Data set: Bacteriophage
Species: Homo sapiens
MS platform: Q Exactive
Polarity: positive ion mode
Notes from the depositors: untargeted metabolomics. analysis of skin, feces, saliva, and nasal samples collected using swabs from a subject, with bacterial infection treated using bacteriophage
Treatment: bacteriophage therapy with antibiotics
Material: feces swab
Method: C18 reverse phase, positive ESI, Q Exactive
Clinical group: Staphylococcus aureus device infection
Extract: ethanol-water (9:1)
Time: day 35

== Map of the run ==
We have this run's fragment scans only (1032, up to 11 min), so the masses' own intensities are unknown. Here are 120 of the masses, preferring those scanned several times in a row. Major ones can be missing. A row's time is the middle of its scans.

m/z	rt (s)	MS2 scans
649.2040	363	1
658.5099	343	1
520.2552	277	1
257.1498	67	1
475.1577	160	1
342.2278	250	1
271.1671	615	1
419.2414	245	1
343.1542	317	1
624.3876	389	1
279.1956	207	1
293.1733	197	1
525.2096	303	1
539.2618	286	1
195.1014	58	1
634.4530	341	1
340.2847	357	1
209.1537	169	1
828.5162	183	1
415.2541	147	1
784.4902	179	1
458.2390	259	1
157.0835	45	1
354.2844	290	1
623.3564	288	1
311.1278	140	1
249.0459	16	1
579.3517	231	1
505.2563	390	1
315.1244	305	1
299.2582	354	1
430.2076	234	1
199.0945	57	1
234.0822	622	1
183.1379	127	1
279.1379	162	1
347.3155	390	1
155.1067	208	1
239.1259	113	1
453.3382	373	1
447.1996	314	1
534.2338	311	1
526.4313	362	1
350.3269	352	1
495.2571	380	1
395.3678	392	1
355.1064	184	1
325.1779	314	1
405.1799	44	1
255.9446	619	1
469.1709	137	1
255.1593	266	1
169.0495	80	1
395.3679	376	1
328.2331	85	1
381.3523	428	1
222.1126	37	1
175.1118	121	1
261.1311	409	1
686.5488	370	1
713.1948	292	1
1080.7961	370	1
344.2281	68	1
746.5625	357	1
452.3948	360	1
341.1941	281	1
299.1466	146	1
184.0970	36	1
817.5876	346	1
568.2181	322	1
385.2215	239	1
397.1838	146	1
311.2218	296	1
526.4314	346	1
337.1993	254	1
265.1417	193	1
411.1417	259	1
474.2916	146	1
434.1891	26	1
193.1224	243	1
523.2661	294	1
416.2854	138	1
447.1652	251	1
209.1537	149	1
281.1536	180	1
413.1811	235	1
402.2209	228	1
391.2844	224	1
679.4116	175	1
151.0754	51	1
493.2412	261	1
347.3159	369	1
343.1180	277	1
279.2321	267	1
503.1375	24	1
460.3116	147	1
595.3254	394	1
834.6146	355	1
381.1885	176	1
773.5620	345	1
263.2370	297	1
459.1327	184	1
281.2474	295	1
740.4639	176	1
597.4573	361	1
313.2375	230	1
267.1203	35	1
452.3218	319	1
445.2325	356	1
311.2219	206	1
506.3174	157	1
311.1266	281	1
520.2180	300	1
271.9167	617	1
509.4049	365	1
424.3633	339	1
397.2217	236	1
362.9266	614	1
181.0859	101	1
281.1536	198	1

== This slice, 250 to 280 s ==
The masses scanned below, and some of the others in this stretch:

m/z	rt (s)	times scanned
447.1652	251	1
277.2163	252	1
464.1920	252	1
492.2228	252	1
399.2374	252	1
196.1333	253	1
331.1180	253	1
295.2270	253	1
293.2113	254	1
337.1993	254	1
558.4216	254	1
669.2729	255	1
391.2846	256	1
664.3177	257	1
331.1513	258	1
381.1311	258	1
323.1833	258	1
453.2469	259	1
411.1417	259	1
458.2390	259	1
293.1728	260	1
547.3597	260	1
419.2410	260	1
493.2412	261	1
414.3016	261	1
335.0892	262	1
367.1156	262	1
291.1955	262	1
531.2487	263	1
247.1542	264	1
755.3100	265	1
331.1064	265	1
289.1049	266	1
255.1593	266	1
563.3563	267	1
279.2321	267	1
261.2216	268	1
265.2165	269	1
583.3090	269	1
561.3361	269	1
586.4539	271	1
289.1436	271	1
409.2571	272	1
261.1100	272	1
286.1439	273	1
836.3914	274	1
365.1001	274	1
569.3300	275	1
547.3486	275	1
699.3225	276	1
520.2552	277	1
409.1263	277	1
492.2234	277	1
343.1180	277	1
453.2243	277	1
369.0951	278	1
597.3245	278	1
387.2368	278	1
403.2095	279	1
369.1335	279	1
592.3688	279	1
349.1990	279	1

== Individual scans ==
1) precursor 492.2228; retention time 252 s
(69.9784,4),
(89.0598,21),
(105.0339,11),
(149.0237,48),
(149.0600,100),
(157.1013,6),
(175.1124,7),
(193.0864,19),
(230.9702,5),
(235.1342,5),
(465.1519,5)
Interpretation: C25H34NO9+; most likely C25H30O9 as [M+NH4]+. No structure assigned.
Peak formulas, by exact mass: 89.0598 C4H9O2+; 105.0339 C7H5O+; 149.0237 C8H5O3+; 149.0600 C9H9O2+; 157.1013 C12H13+; 175.1124 C12H15O+; 193.0864 C11H13O3+

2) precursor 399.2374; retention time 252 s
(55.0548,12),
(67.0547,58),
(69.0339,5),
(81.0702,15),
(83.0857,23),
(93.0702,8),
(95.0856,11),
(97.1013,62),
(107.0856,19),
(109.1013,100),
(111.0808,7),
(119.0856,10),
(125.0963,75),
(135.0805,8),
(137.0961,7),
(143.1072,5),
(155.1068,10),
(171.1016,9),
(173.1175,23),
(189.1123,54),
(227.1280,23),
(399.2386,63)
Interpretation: C21H35O7+; most likely C21H34O7 as [M+H]+. No structure assigned.
Peak formulas, by exact mass: 55.0548 C4H7+; 67.0547 C5H7+; 69.0339 C4H5O+; 81.0702 C6H9+; 83.0857 C6H11+; 93.0702 C7H9+; 95.0856 C7H11+; 97.1013 C7H13+; 107.0856 C8H11+; 109.1013 C8H13+; 111.0808 C7H11O+; 119.0856 C9H11+; 125.0963 C8H13O+; 135.0805 C9H11O+; 137.0961 C9H13O+; 143.1072 C8H15O2+; 155.1068 C9H15O2+; 171.1016 C9H15O3+; 173.1175 C9H17O3+; 189.1123 C9H17O4+; 227.1280 C12H19O4+; 399.2386 C21H35O7+ (precursor)

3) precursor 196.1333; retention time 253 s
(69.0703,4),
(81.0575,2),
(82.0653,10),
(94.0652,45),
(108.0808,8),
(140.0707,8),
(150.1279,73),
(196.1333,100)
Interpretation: Ion formula C11H18NO2+; adduct and structure open.
Peak formulas, by exact mass: 69.0703 C5H9+; 82.0653 C5H8N+; 94.0652 C6H8N+; 108.0808 C7H10N+ (C4H8O2 lost); 140.0707 C7H10NO2+ (C4H8 lost); 150.1279 C10H16N+ (CH2O2 lost); 196.1333 C11H18NO2+ (precursor)

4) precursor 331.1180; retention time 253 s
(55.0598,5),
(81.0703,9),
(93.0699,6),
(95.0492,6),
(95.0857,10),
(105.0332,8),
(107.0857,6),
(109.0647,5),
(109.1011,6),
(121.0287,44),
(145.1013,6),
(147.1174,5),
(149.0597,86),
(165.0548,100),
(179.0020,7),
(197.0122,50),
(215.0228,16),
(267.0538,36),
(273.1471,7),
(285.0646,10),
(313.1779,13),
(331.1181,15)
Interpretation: C18H19O6+; most likely C18H18O6 as [M+H]+. No structure assigned.
Structure candidates for C18H18O6 [M+H]+, most likely first: O=C(OCCOCCOC(=O)c1ccc(O)cc1)c1ccccc1 (in silico) 0.09; O=C(OCCOCCOC(=O)c1ccccc1O)c1ccccc1 (in silico) 0.08; something else 0.83
Peak formulas, by exact mass: 81.0703 C6H9+; 93.0699 C7H9+; 95.0492 C6H7O+; 95.0857 C7H11+; 105.0332 C7H5O+; 107.0857 C8H11+; 109.0647 C7H9O+; 109.1011 C8H13+; 121.0287 C7H5O2+; 145.1013 C11H13+; 147.1174 C11H15+; 149.0597 C9H9O2+; 165.0548 C9H9O3+; 331.1181 C18H19O6+ (precursor)

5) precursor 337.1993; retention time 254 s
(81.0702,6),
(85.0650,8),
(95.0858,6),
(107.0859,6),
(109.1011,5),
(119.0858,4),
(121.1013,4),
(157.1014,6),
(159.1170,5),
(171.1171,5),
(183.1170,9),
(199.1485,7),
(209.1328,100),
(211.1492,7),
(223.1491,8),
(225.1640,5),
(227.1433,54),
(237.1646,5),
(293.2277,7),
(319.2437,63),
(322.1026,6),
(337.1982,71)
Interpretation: Fragments with one fitting formula: 171.1171 C13H15+, 159.1170 C12H15+, 157.1014 C12H13+, 107.0859 C8H11+, 95.0858 C7H11+, 85.0650 C5H9O+, 81.0702 C6H9+.

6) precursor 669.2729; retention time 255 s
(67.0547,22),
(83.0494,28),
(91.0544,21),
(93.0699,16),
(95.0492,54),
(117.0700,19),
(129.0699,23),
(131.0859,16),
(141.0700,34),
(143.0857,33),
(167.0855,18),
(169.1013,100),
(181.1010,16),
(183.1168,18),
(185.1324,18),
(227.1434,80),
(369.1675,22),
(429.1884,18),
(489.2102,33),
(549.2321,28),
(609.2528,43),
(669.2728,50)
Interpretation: C30H46NaO15+; most likely C30H46O15 as [M+Na]+. No structure assigned. Another ion of the same compound would help confirm this.
Peak formulas, by exact mass: 67.0547 C5H7+; 83.0494 C5H7O+; 91.0544 C7H7+; 93.0699 C7H9+; 95.0492 C6H7O+; 117.0700 C9H9+; 129.0699 C10H9+; 131.0859 C10H11+; 141.0700 C11H9+; 143.0857 C11H11+; 167.0855 C13H11+; 169.1013 C13H13+; 181.1010 C14H13+; 183.1168 C14H15+; 185.1324 C14H17+; 227.1434 C16H19O+; 369.1675 C20H26NaO5+; 429.1884 C22H30NaO7+; 489.2102 C24H34NaO9+; 609.2528 C28H42NaO13+ (C2H4O2 lost); 669.2728 C30H46NaO15+ (precursor)

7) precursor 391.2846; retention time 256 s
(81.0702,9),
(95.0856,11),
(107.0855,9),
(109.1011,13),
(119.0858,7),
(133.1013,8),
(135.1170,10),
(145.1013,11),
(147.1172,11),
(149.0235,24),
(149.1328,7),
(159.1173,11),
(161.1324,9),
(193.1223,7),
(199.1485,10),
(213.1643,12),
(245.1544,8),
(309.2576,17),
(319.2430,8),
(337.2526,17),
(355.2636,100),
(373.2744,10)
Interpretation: C24H39O4+; most likely C24H38O4 as [M+H]+. No structure assigned. Likely class: Steroids and steroid derivatives.
Structure candidates for C24H38O4 [M+H]+, most likely first: 3alpha,12beta-Dihydroxy-5beta-chol-9(11)-en-24-oic Acid, CC(CCC(=O)O)C1CCC2C3CCC4CC(O)CCC4(C)C3=CC(O)C12C 0.15; 3beta-Hydroxy-11-oxo-5beta-cholan-24-oic Acid, CC(CCC(=O)O)C1CCC2C3CCC4CC(O)CCC4(C)C3C(=O)CC12C 0.08; 3alpha,7beta-Dihydroxy-5beta-chol-22-en-24-oic Acid, CC(C=CC(=O)O)C1CCC2C3C(O)CC4CC(O)CCC4(C)C3CCC12C 0.06; 7beta-Hydroxy-12-oxo-5beta-cholan-24-oic Acid, CC(CCC(=O)O)C1CCC2C3C(O)CC4CCCCC4(C)C3CC(=O)C12C 0.05; 3beta,6beta-Dihydroxychol-4-en-24-oic Acid, CC(CCC(=O)O)C1CCC2C3CC(O)C4=CC(O)CCC4(C)C3CCC12C 0.04; something else 0.62
Peak formulas, by exact mass: 81.0702 C6H9+; 95.0856 C7H11+; 107.0855 C8H11+; 109.1011 C8H13+; 119.0858 C9H11+; 133.1013 C10H13+; 135.1170 C10H15+; 145.1013 C11H13+; 147.1172 C11H15+; 149.0235 C8H5O3+; 149.1328 C11H17+; 159.1173 C12H15+; 161.1324 C12H17+; 193.1223 C12H17O2+; 199.1485 C15H19+; 213.1643 C16H21+; 245.1544 C16H21O2+; 309.2576 C23H33+; 319.2430 C24H31+; 337.2526 C24H33O+ (3 H2O lost); 355.2636 C24H35O2+ (2 H2O lost); 373.2744 C24H37O3+ (H2O lost)

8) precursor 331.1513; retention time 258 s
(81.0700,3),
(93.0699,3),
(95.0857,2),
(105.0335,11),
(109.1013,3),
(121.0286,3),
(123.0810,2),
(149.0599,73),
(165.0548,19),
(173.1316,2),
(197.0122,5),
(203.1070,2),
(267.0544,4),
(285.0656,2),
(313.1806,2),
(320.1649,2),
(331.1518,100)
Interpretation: C17H24NaO5+; most likely C17H24O5 as [M+Na]+. No structure assigned. A better scan would help confirm this.
Peak formulas, by exact mass: 81.0700 C6H9+; 105.0335 C7H5O+; 121.0286 C7H5O2+; 149.0599 C9H9O2+; 165.0548 C9H9O3+; 331.1518 C17H24NaO5+ (precursor)

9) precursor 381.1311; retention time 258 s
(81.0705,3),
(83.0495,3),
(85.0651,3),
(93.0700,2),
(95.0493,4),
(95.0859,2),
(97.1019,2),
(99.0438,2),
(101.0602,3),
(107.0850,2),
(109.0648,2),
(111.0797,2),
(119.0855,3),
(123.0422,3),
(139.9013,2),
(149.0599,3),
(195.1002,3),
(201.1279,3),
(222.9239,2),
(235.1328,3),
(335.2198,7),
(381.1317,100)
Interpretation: Best ion formula, uncertain: C20H22NaO6+.
Peak formulas, by exact mass: 81.0705 C6H9+; 83.0495 C5H7O+; 85.0651 C5H9O+; 93.0700 C7H9+; 95.0493 C6H7O+; 95.0859 C7H11+; 97.1019 C7H13+; 99.0438 C5H7O2+; 101.0602 C5H9O2+; 107.0850 C8H11+; 109.0648 C7H9O+; 111.0797 C7H11O+; 119.0855 C9H11+; 123.0422 C5H8NaO2+; 149.0599 C9H9O2+; 195.1002 C9H16NaO3+; 201.1279 C14H17O+; 235.1328 C14H19O3+; 381.1317 C20H22NaO6+ (precursor)

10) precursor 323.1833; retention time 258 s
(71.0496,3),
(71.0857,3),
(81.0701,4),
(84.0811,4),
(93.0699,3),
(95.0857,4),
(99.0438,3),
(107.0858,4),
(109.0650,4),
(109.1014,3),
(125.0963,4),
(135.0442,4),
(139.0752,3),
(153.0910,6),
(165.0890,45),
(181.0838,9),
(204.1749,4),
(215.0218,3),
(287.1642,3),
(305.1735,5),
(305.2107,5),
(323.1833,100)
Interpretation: Losses from the precursor: H2O to 305.1735. Fragments with one fitting formula: 125.0963 C8H13O+, 109.1014 C8H13+, 109.0650 C7H9O+, 107.0858 C8H11+, 99.0438 C5H7O2+, 95.0857 C7H11+, 93.0699 C7H9+, 84.0811 C5H10N+, 81.0701 C6H9+, 71.0857 C5H11+, 71.0496 C4H7O+. Formula candidates: C16H28NaO5+, score 0.34.

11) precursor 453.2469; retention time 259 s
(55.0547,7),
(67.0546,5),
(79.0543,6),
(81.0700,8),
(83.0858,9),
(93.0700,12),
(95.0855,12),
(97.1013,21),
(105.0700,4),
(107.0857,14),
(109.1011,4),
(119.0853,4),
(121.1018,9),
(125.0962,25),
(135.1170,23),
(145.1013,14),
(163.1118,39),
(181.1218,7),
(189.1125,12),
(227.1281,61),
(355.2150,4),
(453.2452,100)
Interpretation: The ion at 227.1281 would be the monomer if this is a proton-bound dimer. Fragments with one fitting formula: 163.1118 C11H15O+, 145.1013 C11H13+, 135.1170 C10H15+, 125.0962 C8H13O+, 121.1018 C9H13+, 119.0853 C9H11+, 109.1011 C8H13+, 107.0857 C8H11+, 105.0700 C8H9+, 97.1013 C7H13+, 95.0855 C7H11+, 93.0700 C7H9+, 83.0858 C6H11+, 81.0700 C6H9+, 79.0543 C6H7+, 67.0546 C5H7+, 55.0547 C4H7+.

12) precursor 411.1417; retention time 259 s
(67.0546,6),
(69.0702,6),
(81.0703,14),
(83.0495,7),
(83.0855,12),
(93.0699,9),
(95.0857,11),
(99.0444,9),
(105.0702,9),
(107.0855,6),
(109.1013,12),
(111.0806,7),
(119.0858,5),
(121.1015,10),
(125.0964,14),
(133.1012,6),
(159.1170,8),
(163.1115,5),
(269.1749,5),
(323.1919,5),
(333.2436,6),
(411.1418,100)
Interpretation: Best ion formula, uncertain: C21H24NaO7+.
Peak formulas, by exact mass: 67.0546 C5H7+; 69.0702 C5H9+; 81.0703 C6H9+; 83.0495 C5H7O+; 83.0855 C6H11+; 93.0699 C7H9+; 95.0857 C7H11+; 99.0444 C5H7O2+; 105.0702 C8H9+; 107.0855 C8H11+; 109.1013 C8H13+; 111.0806 C7H11O+; 119.0858 C9H11+; 121.1015 C9H13+; 125.0964 C8H13O+; 133.1012 C10H13+; 159.1170 C12H15+; 163.1115 C11H15O+; 411.1418 C21H24NaO7+ (precursor)

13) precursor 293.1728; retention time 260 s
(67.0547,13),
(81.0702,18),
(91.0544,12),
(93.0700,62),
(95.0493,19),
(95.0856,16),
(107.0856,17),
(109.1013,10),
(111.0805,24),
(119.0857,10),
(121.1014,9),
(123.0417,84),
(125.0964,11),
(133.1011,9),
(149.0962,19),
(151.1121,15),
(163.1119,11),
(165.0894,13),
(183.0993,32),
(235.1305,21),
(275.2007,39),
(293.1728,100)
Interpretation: Best ion formula, uncertain: C15H26NaO4+. This spectrum alone may not be enough to confirm it.
Peak formulas, by exact mass: 67.0547 C5H7+; 81.0702 C6H9+; 91.0544 C7H7+; 93.0700 C7H9+; 95.0493 C6H7O+; 95.0856 C7H11+; 107.0856 C8H11+; 109.1013 C8H13+; 111.0805 C7H11O+; 119.0857 C9H11+; 121.1014 C9H13+; 123.0417 C5H8NaO2+; 125.0964 C8H13O+; 133.1011 C10H13+; 149.0962 C10H13O+; 151.1121 C10H15O+; 163.1119 C11H15O+; 165.0894 C8H14NaO2+; 183.0993 C8H16NaO3+; 235.1305 C12H20NaO3+ (C3H6O lost); 293.1728 C15H26NaO4+ (precursor)

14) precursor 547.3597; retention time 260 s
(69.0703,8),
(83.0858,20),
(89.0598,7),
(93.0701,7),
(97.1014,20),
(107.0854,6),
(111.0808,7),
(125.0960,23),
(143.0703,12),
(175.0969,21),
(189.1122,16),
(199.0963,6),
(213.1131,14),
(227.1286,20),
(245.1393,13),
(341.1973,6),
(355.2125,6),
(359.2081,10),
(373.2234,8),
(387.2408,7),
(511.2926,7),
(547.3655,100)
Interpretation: Fragments with one fitting formula: 143.0703 C7H11O3+, 125.0960 C8H13O+, 111.0808 C7H11O+, 107.0854 C8H11+, 97.1014 C7H13+, 93.0701 C7H9+, 89.0598 C4H9O2+, 83.0858 C6H11+, 69.0703 C5H9+.

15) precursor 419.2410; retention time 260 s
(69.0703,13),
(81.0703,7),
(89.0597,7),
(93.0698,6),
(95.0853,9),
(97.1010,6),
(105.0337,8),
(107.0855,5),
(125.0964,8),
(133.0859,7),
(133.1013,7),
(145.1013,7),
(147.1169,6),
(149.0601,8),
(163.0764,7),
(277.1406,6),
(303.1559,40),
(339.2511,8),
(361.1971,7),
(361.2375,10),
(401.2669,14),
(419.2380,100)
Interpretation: Fragments with one fitting formula: 147.1169 C11H15+, 145.1013 C11H13+, 133.1013 C10H13+, 133.0859 C6H13O3+, 125.0964 C8H13O+, 107.0855 C8H11+, 97.1010 C7H13+, 95.0853 C7H11+, 93.0698 C7H9+, 89.0597 C4H9O2+, 81.0703 C6H9+, 69.0703 C5H9+.

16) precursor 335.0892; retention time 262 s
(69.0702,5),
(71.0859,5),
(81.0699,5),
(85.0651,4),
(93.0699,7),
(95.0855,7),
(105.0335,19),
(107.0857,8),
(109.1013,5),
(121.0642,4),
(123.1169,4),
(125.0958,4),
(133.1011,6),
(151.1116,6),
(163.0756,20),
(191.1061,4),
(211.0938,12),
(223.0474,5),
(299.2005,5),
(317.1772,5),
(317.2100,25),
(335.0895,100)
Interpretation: Best ion formula, uncertain: C18H16NaO5+. Another ion of the same compound would help confirm this.
Peak formulas, by exact mass: 69.0702 C5H9+; 81.0699 C6H9+; 85.0651 C5H9O+; 93.0699 C7H9+; 95.0855 C7H11+; 105.0335 C7H5O+; 107.0857 C8H11+; 121.0642 C8H9O+; 133.1011 C10H13+; 163.0756 C10H11O2+; 335.0895 C18H16NaO5+ (precursor)

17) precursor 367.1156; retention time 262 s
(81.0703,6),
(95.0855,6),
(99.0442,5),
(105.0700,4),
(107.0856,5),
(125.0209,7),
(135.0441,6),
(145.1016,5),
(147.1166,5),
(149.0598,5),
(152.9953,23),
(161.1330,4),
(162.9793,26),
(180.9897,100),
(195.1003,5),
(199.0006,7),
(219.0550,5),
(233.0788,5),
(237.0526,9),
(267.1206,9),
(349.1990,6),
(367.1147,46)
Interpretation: Formula candidates: C14H24O9P+, score 0.80; C16H24KO7+, score 0.14. Assuming C14H24O9P+: assigned product ions: 237.0526 C8H14O6P+, 233.0788 C6H18O7P+, 199.0006 C4H8O7P+, 180.9897 C4H6O6P+, 162.9793 C4H4O5P+, 161.1330 C12H17+, 152.9953 C3H6O5P+, 149.0598 C9H9O2+, 147.1166 C11H15+, 145.1016 C11H13+, 135.0441 C8H7O2+, 107.0856 C8H11+, 105.0700 C8H9+, 99.0442 C5H7O2+, 95.0855 C7H11+, 81.0703 C6H9+.

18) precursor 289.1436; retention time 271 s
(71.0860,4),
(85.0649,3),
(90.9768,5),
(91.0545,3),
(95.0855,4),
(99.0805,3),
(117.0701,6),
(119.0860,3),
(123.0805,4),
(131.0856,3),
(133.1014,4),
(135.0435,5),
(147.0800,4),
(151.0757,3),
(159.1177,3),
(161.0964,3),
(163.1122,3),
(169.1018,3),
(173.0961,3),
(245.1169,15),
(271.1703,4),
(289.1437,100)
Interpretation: Ion formula C17H21O4+; adduct and structure open.
Peak formulas, by exact mass: 71.0860 C5H11+; 85.0649 C5H9O+; 91.0545 C7H7+; 95.0855 C7H11+; 99.0805 C6H11O+; 117.0701 C9H9+; 119.0860 C9H11+; 123.0805 C8H11O+; 131.0856 C10H11+; 133.1014 C10H13+; 135.0435 C8H7O2+; 147.0800 C10H11O+; 151.0757 C9H11O2+; 159.1177 C12H15+; 161.0964 C11H13O+; 163.1122 C11H15O+; 169.1018 C13H13+; 173.0961 C12H13O+; 245.1169 C15H17O3+ (C2H4O lost); 289.1437 C17H21O4+ (precursor)

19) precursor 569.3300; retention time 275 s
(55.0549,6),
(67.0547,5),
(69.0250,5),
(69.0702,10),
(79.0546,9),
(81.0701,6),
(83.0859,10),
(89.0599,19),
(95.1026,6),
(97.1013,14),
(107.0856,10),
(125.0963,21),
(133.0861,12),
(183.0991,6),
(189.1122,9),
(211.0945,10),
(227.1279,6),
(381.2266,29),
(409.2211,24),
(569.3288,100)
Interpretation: C28H50NaO10+; most likely C28H50O10 as [M+Na]+. No structure assigned.
Peak formulas, by exact mass: 55.0549 C4H7+; 67.0547 C5H7+; 69.0702 C5H9+; 79.0546 C6H7+; 81.0701 C6H9+; 83.0859 C6H11+; 89.0599 C4H9O2+; 97.1013 C7H13+; 107.0856 C8H11+; 125.0963 C8H13O+; 133.0861 C6H13O3+; 183.0991 C8H16NaO3+; 189.1122 C9H17O4+; 211.0945 C9H16NaO4+; 227.1279 C12H19O4+; 381.2266 C21H33O6+; 409.2211 C20H34NaO7+; 569.3288 C28H50NaO10+ (precursor)

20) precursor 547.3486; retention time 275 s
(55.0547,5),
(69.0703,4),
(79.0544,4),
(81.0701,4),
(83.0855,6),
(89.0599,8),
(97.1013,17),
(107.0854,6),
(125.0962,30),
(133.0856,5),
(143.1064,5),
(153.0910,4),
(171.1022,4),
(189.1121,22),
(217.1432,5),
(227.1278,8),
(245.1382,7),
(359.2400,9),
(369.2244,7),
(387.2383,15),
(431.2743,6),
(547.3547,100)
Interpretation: Comes out with scan 19, and the two masses fit one molecule, C28H50O10, as [M+Na]+ there and [M+H]+ here. Going by this scan only: Fragments with one fitting formula: 171.1022 C9H15O3+, 143.1064 C8H15O2+, 133.0856 C6H13O3+, 125.0962 C8H13O+, 107.0854 C8H11+, 97.1013 C7H13+, 89.0599 C4H9O2+, 83.0855 C6H11+, 81.0701 C6H9+, 79.0544 C6H7+, 69.0703 C5H9+, 55.0547 C4H7+.

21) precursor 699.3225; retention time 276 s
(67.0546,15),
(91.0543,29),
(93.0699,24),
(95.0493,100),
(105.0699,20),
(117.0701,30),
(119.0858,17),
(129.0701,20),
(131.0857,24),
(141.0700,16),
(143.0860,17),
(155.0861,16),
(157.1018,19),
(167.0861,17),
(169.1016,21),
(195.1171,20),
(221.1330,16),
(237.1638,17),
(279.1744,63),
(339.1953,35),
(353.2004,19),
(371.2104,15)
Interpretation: Best ion formula, uncertain: C34H51O15+.
Peak formulas, by exact mass: 67.0546 C5H7+; 91.0543 C7H7+; 93.0699 C7H9+; 95.0493 C6H7O+; 105.0699 C8H9+; 117.0701 C9H9+; 119.0858 C9H11+; 129.0701 C10H9+; 131.0857 C10H11+; 141.0700 C11H9+; 143.0860 C11H11+; 155.0861 C12H11+; 157.1018 C12H13+; 167.0861 C13H11+; 169.1016 C13H13+; 195.1171 C15H15+; 221.1330 C17H17+; 237.1638 C18H21+; 279.1744 C20H23O+; 339.1953 C22H27O3+

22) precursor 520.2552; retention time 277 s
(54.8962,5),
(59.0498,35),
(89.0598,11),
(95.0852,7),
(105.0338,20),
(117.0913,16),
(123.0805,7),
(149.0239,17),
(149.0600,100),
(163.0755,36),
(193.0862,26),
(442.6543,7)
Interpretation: Best ion formula, uncertain: C27H38NO9+.
Peak formulas, by exact mass: 59.0498 C3H7O+; 89.0598 C4H9O2+; 95.0852 C7H11+; 105.0338 C7H5O+; 117.0913 C6H13O2+; 123.0805 C8H11O+; 149.0239 C8H5O3+; 149.0600 C9H9O2+; 163.0755 C10H11O2+; 193.0862 C11H13O3+

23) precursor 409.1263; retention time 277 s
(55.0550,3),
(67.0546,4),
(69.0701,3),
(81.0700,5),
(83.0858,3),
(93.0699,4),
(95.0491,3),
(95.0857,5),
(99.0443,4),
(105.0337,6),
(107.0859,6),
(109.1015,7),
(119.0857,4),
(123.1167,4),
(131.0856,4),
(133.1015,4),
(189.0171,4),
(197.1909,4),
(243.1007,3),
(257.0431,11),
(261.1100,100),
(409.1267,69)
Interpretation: Best ion formula, uncertain: C21H22NaO7+.
Peak formulas, by exact mass: 81.0700 C6H9+; 93.0699 C7H9+; 95.0857 C7H11+; 99.0443 C5H7O2+; 105.0337 C7H5O+; 107.0859 C8H11+; 109.1015 C8H13+; 119.0857 C9H11+; 131.0856 C10H11+; 257.0431 C12H10NaO5+; 261.1100 C13H18NaO4+; 409.1267 C21H22NaO7+ (precursor)

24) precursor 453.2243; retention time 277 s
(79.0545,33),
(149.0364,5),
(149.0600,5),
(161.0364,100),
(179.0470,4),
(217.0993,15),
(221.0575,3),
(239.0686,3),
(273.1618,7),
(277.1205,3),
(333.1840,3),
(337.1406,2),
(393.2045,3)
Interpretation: Fragments with one fitting formula: 79.0545 C6H7+. Formula candidates: C20H38O9P+, score 0.19.

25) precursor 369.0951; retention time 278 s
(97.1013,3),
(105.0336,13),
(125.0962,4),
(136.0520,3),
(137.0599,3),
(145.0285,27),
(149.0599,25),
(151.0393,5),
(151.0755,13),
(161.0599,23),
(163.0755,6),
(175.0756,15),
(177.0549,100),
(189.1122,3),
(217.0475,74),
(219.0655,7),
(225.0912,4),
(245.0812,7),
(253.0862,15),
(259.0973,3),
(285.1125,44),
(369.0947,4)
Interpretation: Best ion formula, uncertain: C18H18NaO7+.
Peak formulas, by exact mass: 105.0336 C7H5O+; 125.0962 C8H13O+; 145.0285 C9H5O2+; 149.0599 C9H9O2+; 151.0393 C8H7O3+; 151.0755 C9H11O2+; 161.0599 C10H9O2+; 163.0755 C10H11O2+; 175.0756 C11H11O2+; 177.0549 C10H9O3+; 217.0475 C10H10NaO4+; 219.0655 C12H11O4+; 245.0812 C14H13O4+; 253.0862 C16H13O3+; 285.1125 C17H17O4+ (CHNaO3 lost); 369.0947 C18H18NaO7+ (precursor)

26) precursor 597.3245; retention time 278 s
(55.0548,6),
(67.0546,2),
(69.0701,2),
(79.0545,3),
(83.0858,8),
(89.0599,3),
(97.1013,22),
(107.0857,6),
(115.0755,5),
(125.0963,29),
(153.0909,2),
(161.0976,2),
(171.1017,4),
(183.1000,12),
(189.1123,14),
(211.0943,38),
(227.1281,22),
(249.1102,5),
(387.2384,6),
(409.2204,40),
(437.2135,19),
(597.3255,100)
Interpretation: Best ion formula, uncertain: C29H50NaO11+.
Peak formulas, by exact mass: 55.0548 C4H7+; 67.0546 C5H7+; 69.0701 C5H9+; 79.0545 C6H7+; 83.0858 C6H11+; 89.0599 C4H9O2+; 97.1013 C7H13+; 107.0857 C8H11+; 115.0755 C6H11O2+; 125.0963 C8H13O+; 153.0909 C9H13O2+; 171.1017 C9H15O3+; 183.1000 C8H16NaO3+; 189.1123 C9H17O4+; 211.0943 C9H16NaO4+; 227.1281 C12H19O4+; 249.1102 C12H18NaO4+; 387.2384 C20H35O7+; 409.2204 C20H34NaO7+; 597.3255 C29H50NaO11+ (precursor)

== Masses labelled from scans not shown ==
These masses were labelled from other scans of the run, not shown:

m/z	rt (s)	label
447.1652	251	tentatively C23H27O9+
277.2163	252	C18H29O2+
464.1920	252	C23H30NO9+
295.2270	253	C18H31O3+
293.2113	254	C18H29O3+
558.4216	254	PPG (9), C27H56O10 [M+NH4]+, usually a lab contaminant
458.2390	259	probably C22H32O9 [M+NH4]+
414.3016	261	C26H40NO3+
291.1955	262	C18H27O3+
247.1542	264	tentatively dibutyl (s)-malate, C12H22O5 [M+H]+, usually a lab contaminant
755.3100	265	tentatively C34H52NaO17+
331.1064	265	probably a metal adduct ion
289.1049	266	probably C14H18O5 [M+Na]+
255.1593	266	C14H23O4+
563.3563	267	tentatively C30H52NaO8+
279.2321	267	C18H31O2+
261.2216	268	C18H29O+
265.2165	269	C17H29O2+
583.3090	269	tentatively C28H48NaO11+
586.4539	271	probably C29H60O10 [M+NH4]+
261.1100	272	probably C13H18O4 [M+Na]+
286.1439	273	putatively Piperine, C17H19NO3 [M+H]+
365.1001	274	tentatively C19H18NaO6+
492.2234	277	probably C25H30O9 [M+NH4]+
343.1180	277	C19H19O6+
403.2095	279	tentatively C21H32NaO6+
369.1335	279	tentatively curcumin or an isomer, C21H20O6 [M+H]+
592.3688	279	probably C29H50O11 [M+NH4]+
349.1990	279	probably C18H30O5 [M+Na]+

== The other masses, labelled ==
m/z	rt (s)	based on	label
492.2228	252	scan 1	probably C25H30O9 [M+NH4]+
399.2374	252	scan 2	probably C21H34O7 [M+H]+
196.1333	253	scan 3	C11H18NO2+
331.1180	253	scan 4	probably C18H18O6 [M+H]+
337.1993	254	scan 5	unknown
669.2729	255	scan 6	probably C30H46O15 [M+Na]+
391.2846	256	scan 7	probably C24H38O4 [M+H]+
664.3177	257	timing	probably [M+NH4]+ of the molecule that gives 669.2729 (C30H46O15)
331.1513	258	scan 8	probably C17H24O5 [M+Na]+
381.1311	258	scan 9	tentatively C20H22NaO6+
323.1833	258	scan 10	unknown
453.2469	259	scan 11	unknown
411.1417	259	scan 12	tentatively C21H24NaO7+
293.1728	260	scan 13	tentatively C15H26NaO4+
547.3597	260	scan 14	unknown
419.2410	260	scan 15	unknown
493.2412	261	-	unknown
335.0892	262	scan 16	tentatively C18H16NaO5+
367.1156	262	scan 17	unknown
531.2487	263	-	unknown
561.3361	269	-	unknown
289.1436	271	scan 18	C17H21O4+
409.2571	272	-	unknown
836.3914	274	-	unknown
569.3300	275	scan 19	probably C28H50O10 [M+Na]+
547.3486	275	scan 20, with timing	probably [M+H]+ of the molecule that gives 569.3300 (C28H50O10)
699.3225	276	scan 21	tentatively C34H51O15+
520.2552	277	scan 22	tentatively C27H38NO9+
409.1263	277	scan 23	tentatively C21H22NaO7+
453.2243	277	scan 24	unknown
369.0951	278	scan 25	tentatively C18H18NaO7+
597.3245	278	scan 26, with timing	probably [M+Na]+ of the molecule that gives 592.3688 (C29H50O11)
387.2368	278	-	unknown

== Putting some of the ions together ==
- At 255 s, 2 masses probably come from one molecule, C30H46O15: 669.2729 [M+Na]+ and 664.3177 [M+NH4]+.
- At 275 s, 2 masses probably come from one molecule, C28H50O10: 569.3300 [M+Na]+ and 547.3486 [M+H]+.
- At 279 s, 2 masses probably come from one molecule, C29H50O11: 592.3688 [M+NH4]+ and 597.3245 [M+Na]+.